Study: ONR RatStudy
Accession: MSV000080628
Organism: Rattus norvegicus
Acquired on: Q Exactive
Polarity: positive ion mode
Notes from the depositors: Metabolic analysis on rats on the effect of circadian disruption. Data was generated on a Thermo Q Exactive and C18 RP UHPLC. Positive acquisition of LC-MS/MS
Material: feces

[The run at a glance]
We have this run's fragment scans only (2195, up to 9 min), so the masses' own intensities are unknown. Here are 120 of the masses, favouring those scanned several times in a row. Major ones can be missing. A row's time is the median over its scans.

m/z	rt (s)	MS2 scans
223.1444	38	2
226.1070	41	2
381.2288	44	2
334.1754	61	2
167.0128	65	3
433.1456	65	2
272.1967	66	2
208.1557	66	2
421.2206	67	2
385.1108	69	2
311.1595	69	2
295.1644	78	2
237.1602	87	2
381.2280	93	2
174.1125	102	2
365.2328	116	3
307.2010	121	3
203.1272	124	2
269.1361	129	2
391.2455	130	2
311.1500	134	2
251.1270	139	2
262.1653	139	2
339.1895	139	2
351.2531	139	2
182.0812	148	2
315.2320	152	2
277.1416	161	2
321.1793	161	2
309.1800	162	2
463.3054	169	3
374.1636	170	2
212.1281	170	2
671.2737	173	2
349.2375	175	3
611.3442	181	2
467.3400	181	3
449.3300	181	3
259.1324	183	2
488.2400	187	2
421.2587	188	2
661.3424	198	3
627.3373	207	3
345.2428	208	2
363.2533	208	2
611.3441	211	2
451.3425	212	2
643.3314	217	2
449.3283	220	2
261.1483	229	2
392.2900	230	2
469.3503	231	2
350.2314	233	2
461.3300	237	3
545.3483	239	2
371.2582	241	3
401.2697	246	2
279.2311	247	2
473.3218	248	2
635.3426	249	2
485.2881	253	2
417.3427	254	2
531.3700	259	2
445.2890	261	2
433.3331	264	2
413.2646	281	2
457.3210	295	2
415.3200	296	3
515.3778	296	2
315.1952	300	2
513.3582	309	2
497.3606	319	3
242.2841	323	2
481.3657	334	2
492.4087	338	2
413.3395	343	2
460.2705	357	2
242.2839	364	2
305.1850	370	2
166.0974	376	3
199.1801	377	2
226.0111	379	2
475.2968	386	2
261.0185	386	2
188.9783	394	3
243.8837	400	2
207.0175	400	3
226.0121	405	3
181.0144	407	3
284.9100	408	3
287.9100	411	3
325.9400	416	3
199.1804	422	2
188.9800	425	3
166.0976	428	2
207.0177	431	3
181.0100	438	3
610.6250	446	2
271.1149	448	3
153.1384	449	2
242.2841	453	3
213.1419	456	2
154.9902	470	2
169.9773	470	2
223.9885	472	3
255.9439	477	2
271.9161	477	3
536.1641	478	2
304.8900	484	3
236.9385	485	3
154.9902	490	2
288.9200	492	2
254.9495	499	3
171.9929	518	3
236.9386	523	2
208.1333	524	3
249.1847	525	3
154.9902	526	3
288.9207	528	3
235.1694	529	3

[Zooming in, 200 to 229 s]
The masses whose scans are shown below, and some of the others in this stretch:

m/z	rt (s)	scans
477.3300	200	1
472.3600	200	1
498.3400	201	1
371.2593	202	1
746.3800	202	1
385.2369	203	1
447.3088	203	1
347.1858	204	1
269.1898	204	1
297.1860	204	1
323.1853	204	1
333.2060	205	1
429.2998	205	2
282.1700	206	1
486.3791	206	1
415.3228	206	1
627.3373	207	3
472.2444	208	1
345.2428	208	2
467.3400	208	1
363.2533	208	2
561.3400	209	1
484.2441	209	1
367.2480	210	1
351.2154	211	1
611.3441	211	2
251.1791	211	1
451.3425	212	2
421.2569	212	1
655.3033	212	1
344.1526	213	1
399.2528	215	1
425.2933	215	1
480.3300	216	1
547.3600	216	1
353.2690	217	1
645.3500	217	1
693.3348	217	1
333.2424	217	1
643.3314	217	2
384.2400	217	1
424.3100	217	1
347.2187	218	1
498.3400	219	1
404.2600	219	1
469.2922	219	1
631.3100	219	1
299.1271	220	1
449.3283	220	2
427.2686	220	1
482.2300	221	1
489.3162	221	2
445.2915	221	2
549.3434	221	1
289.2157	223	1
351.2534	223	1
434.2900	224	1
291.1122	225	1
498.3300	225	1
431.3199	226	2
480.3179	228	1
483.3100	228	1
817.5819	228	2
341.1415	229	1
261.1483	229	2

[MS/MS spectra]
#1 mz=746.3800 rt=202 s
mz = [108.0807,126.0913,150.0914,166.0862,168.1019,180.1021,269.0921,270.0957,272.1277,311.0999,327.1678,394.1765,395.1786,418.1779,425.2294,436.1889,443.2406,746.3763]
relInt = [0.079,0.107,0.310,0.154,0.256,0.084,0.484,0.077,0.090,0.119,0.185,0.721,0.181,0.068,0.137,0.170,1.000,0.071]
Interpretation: By mass alone: 108.0807 C7H10N+.

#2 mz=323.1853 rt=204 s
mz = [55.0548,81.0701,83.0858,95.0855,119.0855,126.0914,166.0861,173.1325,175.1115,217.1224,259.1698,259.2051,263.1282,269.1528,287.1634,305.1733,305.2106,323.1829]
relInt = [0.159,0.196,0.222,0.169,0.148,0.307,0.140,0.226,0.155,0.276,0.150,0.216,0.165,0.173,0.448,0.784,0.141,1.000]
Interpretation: Ion formula C18H27O5+; adduct and structure open.
Peak formulas, by exact mass: m/z 55.0548 C4H7+; m/z 81.0701 C6H9+; m/z 83.0858 C6H11+; m/z 95.0855 C7H11+; m/z 119.0855 C9H11+; m/z 173.1325 C13H17+; m/z 175.1115 C12H15O+; m/z 217.1224 C14H17O2+; m/z 259.1698 C17H23O2+ loss of CH2O2 + H2O; m/z 263.1282 C15H19O4+ loss of C3H8O; m/z 269.1528 C18H21O2+ loss of 3 H2O; m/z 287.1634 C18H23O3+ loss of 2 H2O; m/z 305.1733 C18H25O4+ loss of H2O; m/z 323.1829 C18H27O5+ precursor

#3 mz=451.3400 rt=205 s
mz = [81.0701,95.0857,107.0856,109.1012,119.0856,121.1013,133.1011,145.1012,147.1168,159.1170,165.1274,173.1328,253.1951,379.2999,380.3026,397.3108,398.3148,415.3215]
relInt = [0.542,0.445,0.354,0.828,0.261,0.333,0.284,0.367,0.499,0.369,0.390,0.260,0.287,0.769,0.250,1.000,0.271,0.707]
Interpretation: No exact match. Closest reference: 2alpha,3beta,12alpha,21,24(R),25-Hexahydroxylanost-8-ene, CC(C)(O)C(O)CCC(CO)C1CCC2(C)C3=C(CC(O)C12C)C1(C)CC(O)C(O)C(C)(C)C1CC3 ([M+H]+ 509.3837), shifted by -58.0419 (-C3H6O). Ion C27H47O5+, neutral C27H46O5. Treat the relationship as a lead only.
Peak formulas, by exact mass: m/z 81.0701 C6H9+; m/z 95.0857 C7H11+; m/z 107.0856 C8H11+; m/z 109.1012 C8H13+; m/z 119.0856 C9H11+; m/z 133.1011 C10H13+; m/z 145.1012 C11H13+; m/z 147.1168 C11H15+; m/z 159.1170 C12H15+; m/z 173.1328 C13H17+; m/z 379.2999 C27H39O+; m/z 397.3108 C27H41O2+ loss of 3 H2O; m/z 415.3215 C27H43O3+ loss of 2 H2O

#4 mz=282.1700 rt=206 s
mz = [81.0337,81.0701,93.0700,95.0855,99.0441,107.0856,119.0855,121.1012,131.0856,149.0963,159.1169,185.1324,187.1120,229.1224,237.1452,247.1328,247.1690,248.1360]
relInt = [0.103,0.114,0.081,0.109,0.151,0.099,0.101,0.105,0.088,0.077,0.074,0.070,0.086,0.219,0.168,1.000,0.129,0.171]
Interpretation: Ion C15H24NO4+, likely [M+NH4]+ of C15H20O4; structure open.
Peak formulas, by exact mass: m/z 81.0337 C5H5O+; m/z 81.0701 C6H9+; m/z 93.0700 C7H9+; m/z 95.0855 C7H11+; m/z 99.0441 C5H7O2+; m/z 107.0856 C8H11+; m/z 119.0855 C9H11+; m/z 131.0856 C10H11+; m/z 149.0963 C10H13O+; m/z 159.1169 C12H15+; m/z 185.1324 C14H17+; m/z 187.1120 C13H15O+; m/z 229.1224 C15H17O2+ loss of 2 H2O + NH3; m/z 247.1328 C15H19O3+ loss of H2O + NH3

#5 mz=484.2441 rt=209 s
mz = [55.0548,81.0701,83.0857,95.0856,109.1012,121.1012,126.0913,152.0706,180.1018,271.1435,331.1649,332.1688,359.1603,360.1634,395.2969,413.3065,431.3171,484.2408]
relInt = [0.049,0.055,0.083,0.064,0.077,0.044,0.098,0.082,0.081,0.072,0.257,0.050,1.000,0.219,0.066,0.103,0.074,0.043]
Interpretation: Ion formula C26H34N3O6+; adduct and structure open. Likely class: Tetrapyrroles and derivatives.
Peak formulas, by exact mass: m/z 55.0548 C4H7+; m/z 81.0701 C6H9+; m/z 83.0857 C6H11+; m/z 95.0856 C7H11+; m/z 109.1012 C8H13+; m/z 126.0913 C7H12NO+; m/z 152.0706 C8H10NO2+; m/z 180.1018 C10H14NO2+; m/z 271.1435 C16H19N2O2+; m/z 331.1649 C18H23N2O4+; m/z 359.1603 C19H23N2O5+; m/z 484.2408 C26H34N3O6+ precursor

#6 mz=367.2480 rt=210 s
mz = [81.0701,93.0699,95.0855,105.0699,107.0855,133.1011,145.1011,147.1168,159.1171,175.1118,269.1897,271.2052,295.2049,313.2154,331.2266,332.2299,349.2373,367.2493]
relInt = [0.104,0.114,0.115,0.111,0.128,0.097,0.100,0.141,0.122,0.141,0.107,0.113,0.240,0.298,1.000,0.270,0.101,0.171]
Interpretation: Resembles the [M+H-H2O]+ spectrum of aphidicolin (CC1(CO)C(O)CCC2(C)C1CCC1CC3CC12CCC3(O)CO, m/z 321.2424); the precursor differs by +CH2O2. That gives C21H35O5+. The formula is firmer than the structure.
Peak formulas, by exact mass: m/z 81.0701 C6H9+; m/z 93.0699 C7H9+; m/z 95.0855 C7H11+; m/z 105.0699 C8H9+; m/z 107.0855 C8H11+; m/z 133.1011 C10H13+; m/z 145.1011 C11H13+; m/z 147.1168 C11H15+; m/z 159.1171 C12H15+; m/z 175.1118 C12H15O+; m/z 313.2154 C21H29O2+ loss of 3 H2O; m/z 331.2266 C21H31O3+ loss of 2 H2O; m/z 349.2373 C21H33O4+ loss of H2O; m/z 367.2493 C21H35O5+ precursor

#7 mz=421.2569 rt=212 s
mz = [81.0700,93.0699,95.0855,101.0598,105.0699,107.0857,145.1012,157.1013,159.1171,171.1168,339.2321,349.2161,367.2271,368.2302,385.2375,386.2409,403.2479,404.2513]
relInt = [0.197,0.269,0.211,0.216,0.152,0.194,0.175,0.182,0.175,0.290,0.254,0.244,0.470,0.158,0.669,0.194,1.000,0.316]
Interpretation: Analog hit: Digitoxigenin | CC12CCC(O)CC1CCC1C2CCC2(C)C(C3=CC(=O)OC3)CCC12O | [M+H]+ | delta +46.0055 | +CH2O2. Formula C24H36O6, [M+H]+. The scaffold is a hypothesis.
Peak formulas, by exact mass: m/z 81.0700 C6H9+; m/z 93.0699 C7H9+; m/z 95.0855 C7H11+; m/z 105.0699 C8H9+; m/z 107.0857 C8H11+; m/z 145.1012 C11H13+; m/z 157.1013 C12H13+; m/z 159.1171 C12H15+; m/z 171.1168 C13H15+; m/z 339.2321 C23H31O2+; m/z 367.2271 C24H31O3+ loss of 3 H2O; m/z 385.2375 C24H33O4+ loss of 2 H2O; m/z 403.2479 C24H35O5+ loss of H2O

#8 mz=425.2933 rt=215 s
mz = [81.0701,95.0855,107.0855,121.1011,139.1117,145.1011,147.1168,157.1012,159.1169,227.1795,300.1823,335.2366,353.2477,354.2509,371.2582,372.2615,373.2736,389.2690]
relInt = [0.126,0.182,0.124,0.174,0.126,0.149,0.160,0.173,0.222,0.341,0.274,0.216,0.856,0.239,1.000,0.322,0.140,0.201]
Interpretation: By mass alone: 159.1169 C12H15+, 157.1012 C12H13+, 147.1168 C11H15+, 145.1011 C11H13+, 107.0855 C8H11+, 95.0855 C7H11+, 81.0701 C6H9+.

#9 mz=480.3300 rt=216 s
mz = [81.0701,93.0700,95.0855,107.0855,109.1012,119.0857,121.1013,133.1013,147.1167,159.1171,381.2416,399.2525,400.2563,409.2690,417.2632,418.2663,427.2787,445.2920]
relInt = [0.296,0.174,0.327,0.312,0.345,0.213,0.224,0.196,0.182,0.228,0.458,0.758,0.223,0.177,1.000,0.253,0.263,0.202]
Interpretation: Tentative formulas, best first: C27H46NO6+ 0.24. Precursor loses H2O + NH3 to 445.2920. By mass alone: 159.1171 C12H15+, 147.1167 C11H15+, 133.1013 C10H13+, 119.0857 C9H11+, 109.1012 C8H13+, 107.0855 C8H11+, 95.0855 C7H11+, 93.0700 C7H9+, 81.0701 C6H9+.

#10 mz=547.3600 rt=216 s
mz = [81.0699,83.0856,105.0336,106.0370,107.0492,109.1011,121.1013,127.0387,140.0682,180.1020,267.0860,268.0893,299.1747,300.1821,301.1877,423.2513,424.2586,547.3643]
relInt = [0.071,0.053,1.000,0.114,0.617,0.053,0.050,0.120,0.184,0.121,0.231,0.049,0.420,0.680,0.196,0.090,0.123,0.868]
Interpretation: Ion C30H52NaO7+, likely [M+Na]+ of C30H52O7; structure open. This scan alone may not settle the call.
Peak formulas, by exact mass: m/z 81.0699 C6H9+; m/z 83.0856 C6H11+; m/z 105.0336 C7H5O+; m/z 107.0492 C7H7O+; m/z 109.1011 C8H13+; m/z 127.0387 C6H7O3+; m/z 267.0860 C13H15O6+; m/z 547.3643 C30H52NaO7+ precursor

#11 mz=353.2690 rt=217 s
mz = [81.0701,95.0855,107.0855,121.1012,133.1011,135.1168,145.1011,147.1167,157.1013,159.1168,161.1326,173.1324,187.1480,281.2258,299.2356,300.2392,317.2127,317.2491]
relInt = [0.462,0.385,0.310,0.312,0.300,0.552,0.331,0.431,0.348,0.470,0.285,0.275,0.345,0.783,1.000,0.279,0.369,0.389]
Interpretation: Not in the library, but it fragments like Muricholic acid (CC(CCC(=O)O)C1CCC2C3C(O)C(O)C4CC(O)CCC4(C)C3CCC12C) offset by -56.0262 = -C3H4O. Ion C21H37O4+, neutral C21H36O4. The scaffold is a hypothesis.
Peak formulas, by exact mass: m/z 81.0701 C6H9+; m/z 95.0855 C7H11+; m/z 107.0855 C8H11+; m/z 133.1011 C10H13+; m/z 135.1168 C10H15+; m/z 145.1011 C11H13+; m/z 147.1167 C11H15+; m/z 157.1013 C12H13+; m/z 159.1168 C12H15+; m/z 161.1326 C12H17+; m/z 173.1324 C13H17+; m/z 187.1480 C14H19+; m/z 281.2258 C21H29+; m/z 317.2491 C21H33O2+ loss of 2 H2O

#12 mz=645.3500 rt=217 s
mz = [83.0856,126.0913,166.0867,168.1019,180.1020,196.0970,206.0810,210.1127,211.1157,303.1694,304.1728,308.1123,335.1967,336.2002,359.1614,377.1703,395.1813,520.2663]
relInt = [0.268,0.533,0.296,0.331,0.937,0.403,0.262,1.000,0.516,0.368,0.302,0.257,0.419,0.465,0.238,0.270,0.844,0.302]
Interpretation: Best ion formula, uncertain: C33H49N4O9+. This ion alone may not settle the call.
Peak formulas, by exact mass: m/z 83.0856 C6H11+; m/z 126.0913 C7H12NO+; m/z 166.0867 C9H12NO2+; m/z 168.1019 C9H14NO2+; m/z 180.1020 C10H14NO2+; m/z 196.0970 C10H14NO3+; m/z 206.0810 C11H12NO3+; m/z 210.1127 C11H16NO3+; m/z 303.1694 C17H23N2O3+; m/z 308.1123 C15H18NO6+; m/z 335.1967 C18H27N2O4+; m/z 359.1614 C19H23N2O5+; m/z 377.1703 C19H25N2O6+; m/z 395.1813 C19H27N2O7+

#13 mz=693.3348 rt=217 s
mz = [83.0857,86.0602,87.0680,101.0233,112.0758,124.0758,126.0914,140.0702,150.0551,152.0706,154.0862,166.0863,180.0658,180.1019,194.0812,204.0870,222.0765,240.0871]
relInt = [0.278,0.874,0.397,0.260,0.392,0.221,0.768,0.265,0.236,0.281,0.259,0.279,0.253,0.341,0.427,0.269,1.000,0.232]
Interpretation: By mass alone: 101.0233 C4H5O3+, 86.0602 C4H8NO+, 83.0857 C6H11+.

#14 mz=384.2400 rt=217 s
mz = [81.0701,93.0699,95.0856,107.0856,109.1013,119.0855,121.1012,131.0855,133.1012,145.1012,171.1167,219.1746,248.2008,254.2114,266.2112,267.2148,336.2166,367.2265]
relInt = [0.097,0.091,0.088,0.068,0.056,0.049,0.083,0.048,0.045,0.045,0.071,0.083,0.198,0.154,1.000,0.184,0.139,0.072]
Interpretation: Best ion formula, uncertain: C20H34NO6+.
Peak formulas, by exact mass: m/z 81.0701 C6H9+; m/z 93.0699 C7H9+; m/z 95.0856 C7H11+; m/z 107.0856 C8H11+; m/z 109.1013 C8H13+; m/z 119.0855 C9H11+; m/z 131.0855 C10H11+; m/z 133.1012 C10H13+; m/z 145.1012 C11H13+; m/z 171.1167 C13H15+; m/z 219.1746 C15H23O+; m/z 248.2008 C16H26NO+; m/z 254.2114 C15H28NO2+; m/z 266.2112 C16H28NO2+; m/z 336.2166 C19H30NO4+ loss of CH4O2

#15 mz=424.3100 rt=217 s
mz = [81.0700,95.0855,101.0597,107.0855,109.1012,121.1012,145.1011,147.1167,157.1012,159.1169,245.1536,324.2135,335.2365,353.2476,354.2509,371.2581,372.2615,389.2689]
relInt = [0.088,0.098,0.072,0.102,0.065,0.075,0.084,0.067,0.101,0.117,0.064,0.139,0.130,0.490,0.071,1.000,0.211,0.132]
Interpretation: By mass alone: 159.1169 C12H15+, 157.1012 C12H13+, 147.1167 C11H15+, 145.1011 C11H13+, 109.1012 C8H13+, 107.0855 C8H11+, 95.0855 C7H11+, 81.0700 C6H9+.

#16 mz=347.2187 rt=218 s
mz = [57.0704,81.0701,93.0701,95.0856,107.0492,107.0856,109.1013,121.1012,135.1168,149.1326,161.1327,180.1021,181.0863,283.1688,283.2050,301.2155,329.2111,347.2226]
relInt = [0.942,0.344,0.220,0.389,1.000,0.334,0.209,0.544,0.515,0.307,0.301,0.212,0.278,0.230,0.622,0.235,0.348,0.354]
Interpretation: Ion C21H31O4+, likely [M+H]+ of C21H30O4; structure open.
Peak formulas, by exact mass: m/z 57.0704 C4H9+; m/z 81.0701 C6H9+; m/z 93.0701 C7H9+; m/z 95.0856 C7H11+; m/z 107.0492 C7H7O+; m/z 107.0856 C8H11+; m/z 109.1013 C8H13+; m/z 135.1168 C10H15+; m/z 149.1326 C11H17+; m/z 161.1327 C12H17+; m/z 181.0863 C10H13O3+; m/z 283.1688 C19H23O2+; m/z 283.2050 C20H27O+ loss of CH2O2 + H2O; m/z 301.2155 C20H29O2+ loss of CH2O2; m/z 329.2111 C21H29O3+ loss of H2O; m/z 347.2226 C21H31O4+ precursor

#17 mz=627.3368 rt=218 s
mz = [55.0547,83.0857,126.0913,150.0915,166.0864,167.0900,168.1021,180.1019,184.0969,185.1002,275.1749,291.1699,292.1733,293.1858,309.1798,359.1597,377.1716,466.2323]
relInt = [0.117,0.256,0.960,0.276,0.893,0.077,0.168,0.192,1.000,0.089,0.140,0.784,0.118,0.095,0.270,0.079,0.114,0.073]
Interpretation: Ion C33H47N4O8+, likely [M+H]+ of C33H46N4O8; structure open. Likely class: Tetrapyrroles and derivatives.
Peak formulas, by exact mass: m/z 55.0547 C4H7+; m/z 83.0857 C6H11+; m/z 126.0913 C7H12NO+; m/z 150.0915 C9H12NO+; m/z 166.0864 C9H12NO2+; m/z 168.1021 C9H14NO2+; m/z 180.1019 C10H14NO2+; m/z 184.0969 C9H14NO3+; m/z 275.1749 C16H23N2O2+; m/z 291.1699 C16H23N2O3+; m/z 293.1858 C16H25N2O3+; m/z 309.1798 C16H25N2O4+; m/z 359.1597 C19H23N2O5+; m/z 377.1716 C19H25N2O6+; m/z 466.2323 C26H32N3O5+

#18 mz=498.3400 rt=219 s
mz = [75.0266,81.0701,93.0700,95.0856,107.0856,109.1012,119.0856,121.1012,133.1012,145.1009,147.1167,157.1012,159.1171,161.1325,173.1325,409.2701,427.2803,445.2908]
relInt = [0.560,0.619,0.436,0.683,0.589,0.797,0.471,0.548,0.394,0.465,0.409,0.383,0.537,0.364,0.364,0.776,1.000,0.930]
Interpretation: Best ion formula, uncertain: C27H48NO7+. This ion alone may not settle the call.
Peak formulas, by exact mass: m/z 81.0701 C6H9+; m/z 93.0700 C7H9+; m/z 95.0856 C7H11+; m/z 107.0856 C8H11+; m/z 109.1012 C8H13+; m/z 119.0856 C9H11+; m/z 133.1012 C10H13+; m/z 145.1009 C11H13+; m/z 147.1167 C11H15+; m/z 157.1012 C12H13+; m/z 159.1171 C12H15+; m/z 161.1325 C12H17+; m/z 173.1325 C13H17+

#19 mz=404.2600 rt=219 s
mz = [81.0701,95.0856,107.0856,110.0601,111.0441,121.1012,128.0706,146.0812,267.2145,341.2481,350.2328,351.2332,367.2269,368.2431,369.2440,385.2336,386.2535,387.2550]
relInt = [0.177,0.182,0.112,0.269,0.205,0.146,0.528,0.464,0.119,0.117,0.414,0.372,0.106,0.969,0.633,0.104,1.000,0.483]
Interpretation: By mass alone: 146.0812 C6H12NO3+, 107.0856 C8H11+, 95.0856 C7H11+, 81.0701 C6H9+.

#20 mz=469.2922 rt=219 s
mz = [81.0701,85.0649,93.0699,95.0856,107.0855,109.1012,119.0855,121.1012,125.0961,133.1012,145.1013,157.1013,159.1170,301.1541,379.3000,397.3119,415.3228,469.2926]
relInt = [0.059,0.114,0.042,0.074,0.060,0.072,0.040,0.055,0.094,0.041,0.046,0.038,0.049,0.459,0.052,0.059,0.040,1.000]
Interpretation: Ion C27H42NaO5+, likely [M+Na]+ of C27H42O5; structure open. This scan alone may not settle the call.
Peak formulas, by exact mass: m/z 81.0701 C6H9+; m/z 85.0649 C5H9O+; m/z 93.0699 C7H9+; m/z 95.0856 C7H11+; m/z 107.0855 C8H11+; m/z 109.1012 C8H13+; m/z 119.0855 C9H11+; m/z 125.0961 C8H13O+; m/z 133.1012 C10H13+; m/z 145.1013 C11H13+; m/z 157.1013 C12H13+; m/z 159.1170 C12H15+; m/z 469.2926 C27H42NaO5+ precursor

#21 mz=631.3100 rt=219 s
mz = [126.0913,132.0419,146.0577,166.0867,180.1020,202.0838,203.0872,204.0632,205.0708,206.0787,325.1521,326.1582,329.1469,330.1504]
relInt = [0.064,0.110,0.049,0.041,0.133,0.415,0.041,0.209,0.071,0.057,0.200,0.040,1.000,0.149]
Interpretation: Best ion formula, uncertain: C33H44N4NaO7+.
Peak formulas, by exact mass: m/z 126.0913 C7H12NO+; m/z 132.0419 C6H7NNaO+; m/z 146.0577 C7H9NNaO+; m/z 166.0867 C9H12NO2+; m/z 180.1020 C10H14NO2+; m/z 202.0838 C10H13NNaO2+; m/z 204.0632 C9H11NNaO3+; m/z 206.0787 C9H13NNaO3+
Structure candidates for C33H44N4O7 [M+Na]+, most likely first: CCC1=C(C)C(Cc2[nH]c(Cc3[nH]c(CC4NC(=O)C(C)=C4CCO)c(C)c3CCC(=O)O)c(CCC(=O)O)c2C)NC1=O, p=25%; none of these, p=75%

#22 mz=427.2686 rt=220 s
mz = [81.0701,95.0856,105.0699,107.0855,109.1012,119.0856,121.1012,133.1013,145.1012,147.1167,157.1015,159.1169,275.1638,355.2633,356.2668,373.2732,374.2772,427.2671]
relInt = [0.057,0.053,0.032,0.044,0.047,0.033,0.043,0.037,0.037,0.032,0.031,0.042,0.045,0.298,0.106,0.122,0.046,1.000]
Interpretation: Best ion formula, uncertain: C21H40NaO7+. This ion alone may not settle the call.

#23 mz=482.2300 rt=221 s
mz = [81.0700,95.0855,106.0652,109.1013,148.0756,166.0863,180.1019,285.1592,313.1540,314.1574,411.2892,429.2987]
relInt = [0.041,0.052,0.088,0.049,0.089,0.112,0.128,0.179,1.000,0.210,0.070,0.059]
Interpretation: By mass alone: 106.0652 C7H8N+, 95.0855 C7H11+.

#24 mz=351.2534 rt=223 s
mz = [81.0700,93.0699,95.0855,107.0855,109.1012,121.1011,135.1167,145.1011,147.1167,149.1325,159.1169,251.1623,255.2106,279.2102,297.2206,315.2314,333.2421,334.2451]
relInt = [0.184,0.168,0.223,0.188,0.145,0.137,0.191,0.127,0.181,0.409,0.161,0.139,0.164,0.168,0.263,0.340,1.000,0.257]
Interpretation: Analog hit: Alfaxalone | CC(=O)C1CCC2C3CCC4CC(O)CCC4(C)C3C(=O)CC12C | [M+H]+ | delta +18.0106 | +H2O. Ion formula C21H35O4+. The formula is firmer than the structure.
Peak formulas, by exact mass: m/z 81.0700 C6H9+; m/z 93.0699 C7H9+; m/z 95.0855 C7H11+; m/z 107.0855 C8H11+; m/z 109.1012 C8H13+; m/z 135.1167 C10H15+; m/z 145.1011 C11H13+; m/z 147.1167 C11H15+; m/z 149.1325 C11H17+; m/z 159.1169 C12H15+; m/z 255.2106 C19H27+; m/z 279.2102 C21H27+; m/z 297.2206 C21H29O+ loss of 3 H2O; m/z 315.2314 C21H31O2+ loss of 2 H2O; m/z 333.2421 C21H33O3+ loss of H2O

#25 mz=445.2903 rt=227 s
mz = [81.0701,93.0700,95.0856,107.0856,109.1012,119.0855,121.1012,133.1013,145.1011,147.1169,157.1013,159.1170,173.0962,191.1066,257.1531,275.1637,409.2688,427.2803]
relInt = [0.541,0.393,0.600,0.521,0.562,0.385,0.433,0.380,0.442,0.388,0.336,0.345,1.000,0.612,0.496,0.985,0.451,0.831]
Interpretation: Precursor loses H2O to 427.2803, 2 H2O to 409.2688. By mass alone: 159.1170 C12H15+, 157.1013 C12H13+, 147.1169 C11H15+, 145.1011 C11H13+, 133.1013 C10H13+, 119.0855 C9H11+, 109.1012 C8H13+, 107.0856 C8H11+, 95.0856 C7H11+, 93.0700 C7H9+, 81.0701 C6H9+.

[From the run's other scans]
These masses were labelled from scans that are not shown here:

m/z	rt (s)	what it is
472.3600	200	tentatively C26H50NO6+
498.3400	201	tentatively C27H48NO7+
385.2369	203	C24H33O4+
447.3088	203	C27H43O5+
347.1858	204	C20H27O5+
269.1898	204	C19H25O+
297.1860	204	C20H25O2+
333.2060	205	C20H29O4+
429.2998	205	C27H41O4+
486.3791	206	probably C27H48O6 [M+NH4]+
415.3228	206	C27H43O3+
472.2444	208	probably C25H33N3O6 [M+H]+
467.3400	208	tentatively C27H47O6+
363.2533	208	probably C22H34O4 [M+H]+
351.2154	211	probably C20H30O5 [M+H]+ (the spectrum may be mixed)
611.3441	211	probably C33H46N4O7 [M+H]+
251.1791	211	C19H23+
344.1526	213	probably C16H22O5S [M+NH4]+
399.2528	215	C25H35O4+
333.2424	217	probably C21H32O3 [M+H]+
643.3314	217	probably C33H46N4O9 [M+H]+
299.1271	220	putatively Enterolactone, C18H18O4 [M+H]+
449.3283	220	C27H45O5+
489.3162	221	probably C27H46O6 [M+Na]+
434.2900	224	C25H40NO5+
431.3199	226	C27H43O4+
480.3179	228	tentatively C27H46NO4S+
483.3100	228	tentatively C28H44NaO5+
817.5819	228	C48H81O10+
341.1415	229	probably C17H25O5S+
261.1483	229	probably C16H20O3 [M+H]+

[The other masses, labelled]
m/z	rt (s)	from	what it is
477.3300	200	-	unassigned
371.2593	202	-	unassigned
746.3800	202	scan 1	unassigned
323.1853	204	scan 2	C18H27O5+
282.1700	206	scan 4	probably C15H20O4 [M+NH4]+
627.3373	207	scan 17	probably C33H46N4O8 [M+H]+
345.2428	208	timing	probably [M+H-H2O]+ of the molecule that gives 363.2533 (C22H34O4)
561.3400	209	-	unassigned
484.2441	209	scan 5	C26H34N3O6+
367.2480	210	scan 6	C21H35O5+
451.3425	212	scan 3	probably C27H46O5 [M+H]+
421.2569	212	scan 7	probably C24H36O6 [M+H]+
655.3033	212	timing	probably [M+2Na-H]+ of the molecule that gives 611.3441 (C33H46N4O7)
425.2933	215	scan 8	unassigned
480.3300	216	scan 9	unassigned
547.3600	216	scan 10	probably C30H52O7 [M+Na]+
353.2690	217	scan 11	C21H37O4+
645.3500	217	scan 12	tentatively C33H49N4O9+
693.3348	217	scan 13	unassigned
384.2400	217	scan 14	tentatively C20H34NO6+
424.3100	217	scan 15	unassigned
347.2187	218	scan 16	probably C21H30O4 [M+H]+
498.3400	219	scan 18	tentatively C27H48NO7+
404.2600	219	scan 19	unassigned
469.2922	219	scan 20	probably C27H42O5 [M+Na]+
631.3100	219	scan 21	tentatively C33H44N4NaO7+
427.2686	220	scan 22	tentatively C21H40NaO7+
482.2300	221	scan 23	unassigned
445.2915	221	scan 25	unassigned
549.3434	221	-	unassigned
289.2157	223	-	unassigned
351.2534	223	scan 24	C21H35O4+
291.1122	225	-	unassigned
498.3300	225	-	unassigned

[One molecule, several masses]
- At 208 s, 2 masses probably come from one molecule, C22H34O4: 363.2533 [M+H]+ and 345.2428 [M+H-H2O]+.
- At 211 s, 2 masses probably come from one molecule, C33H46N4O7: 611.3441 [M+H]+ and 655.3033 [M+2Na-H]+.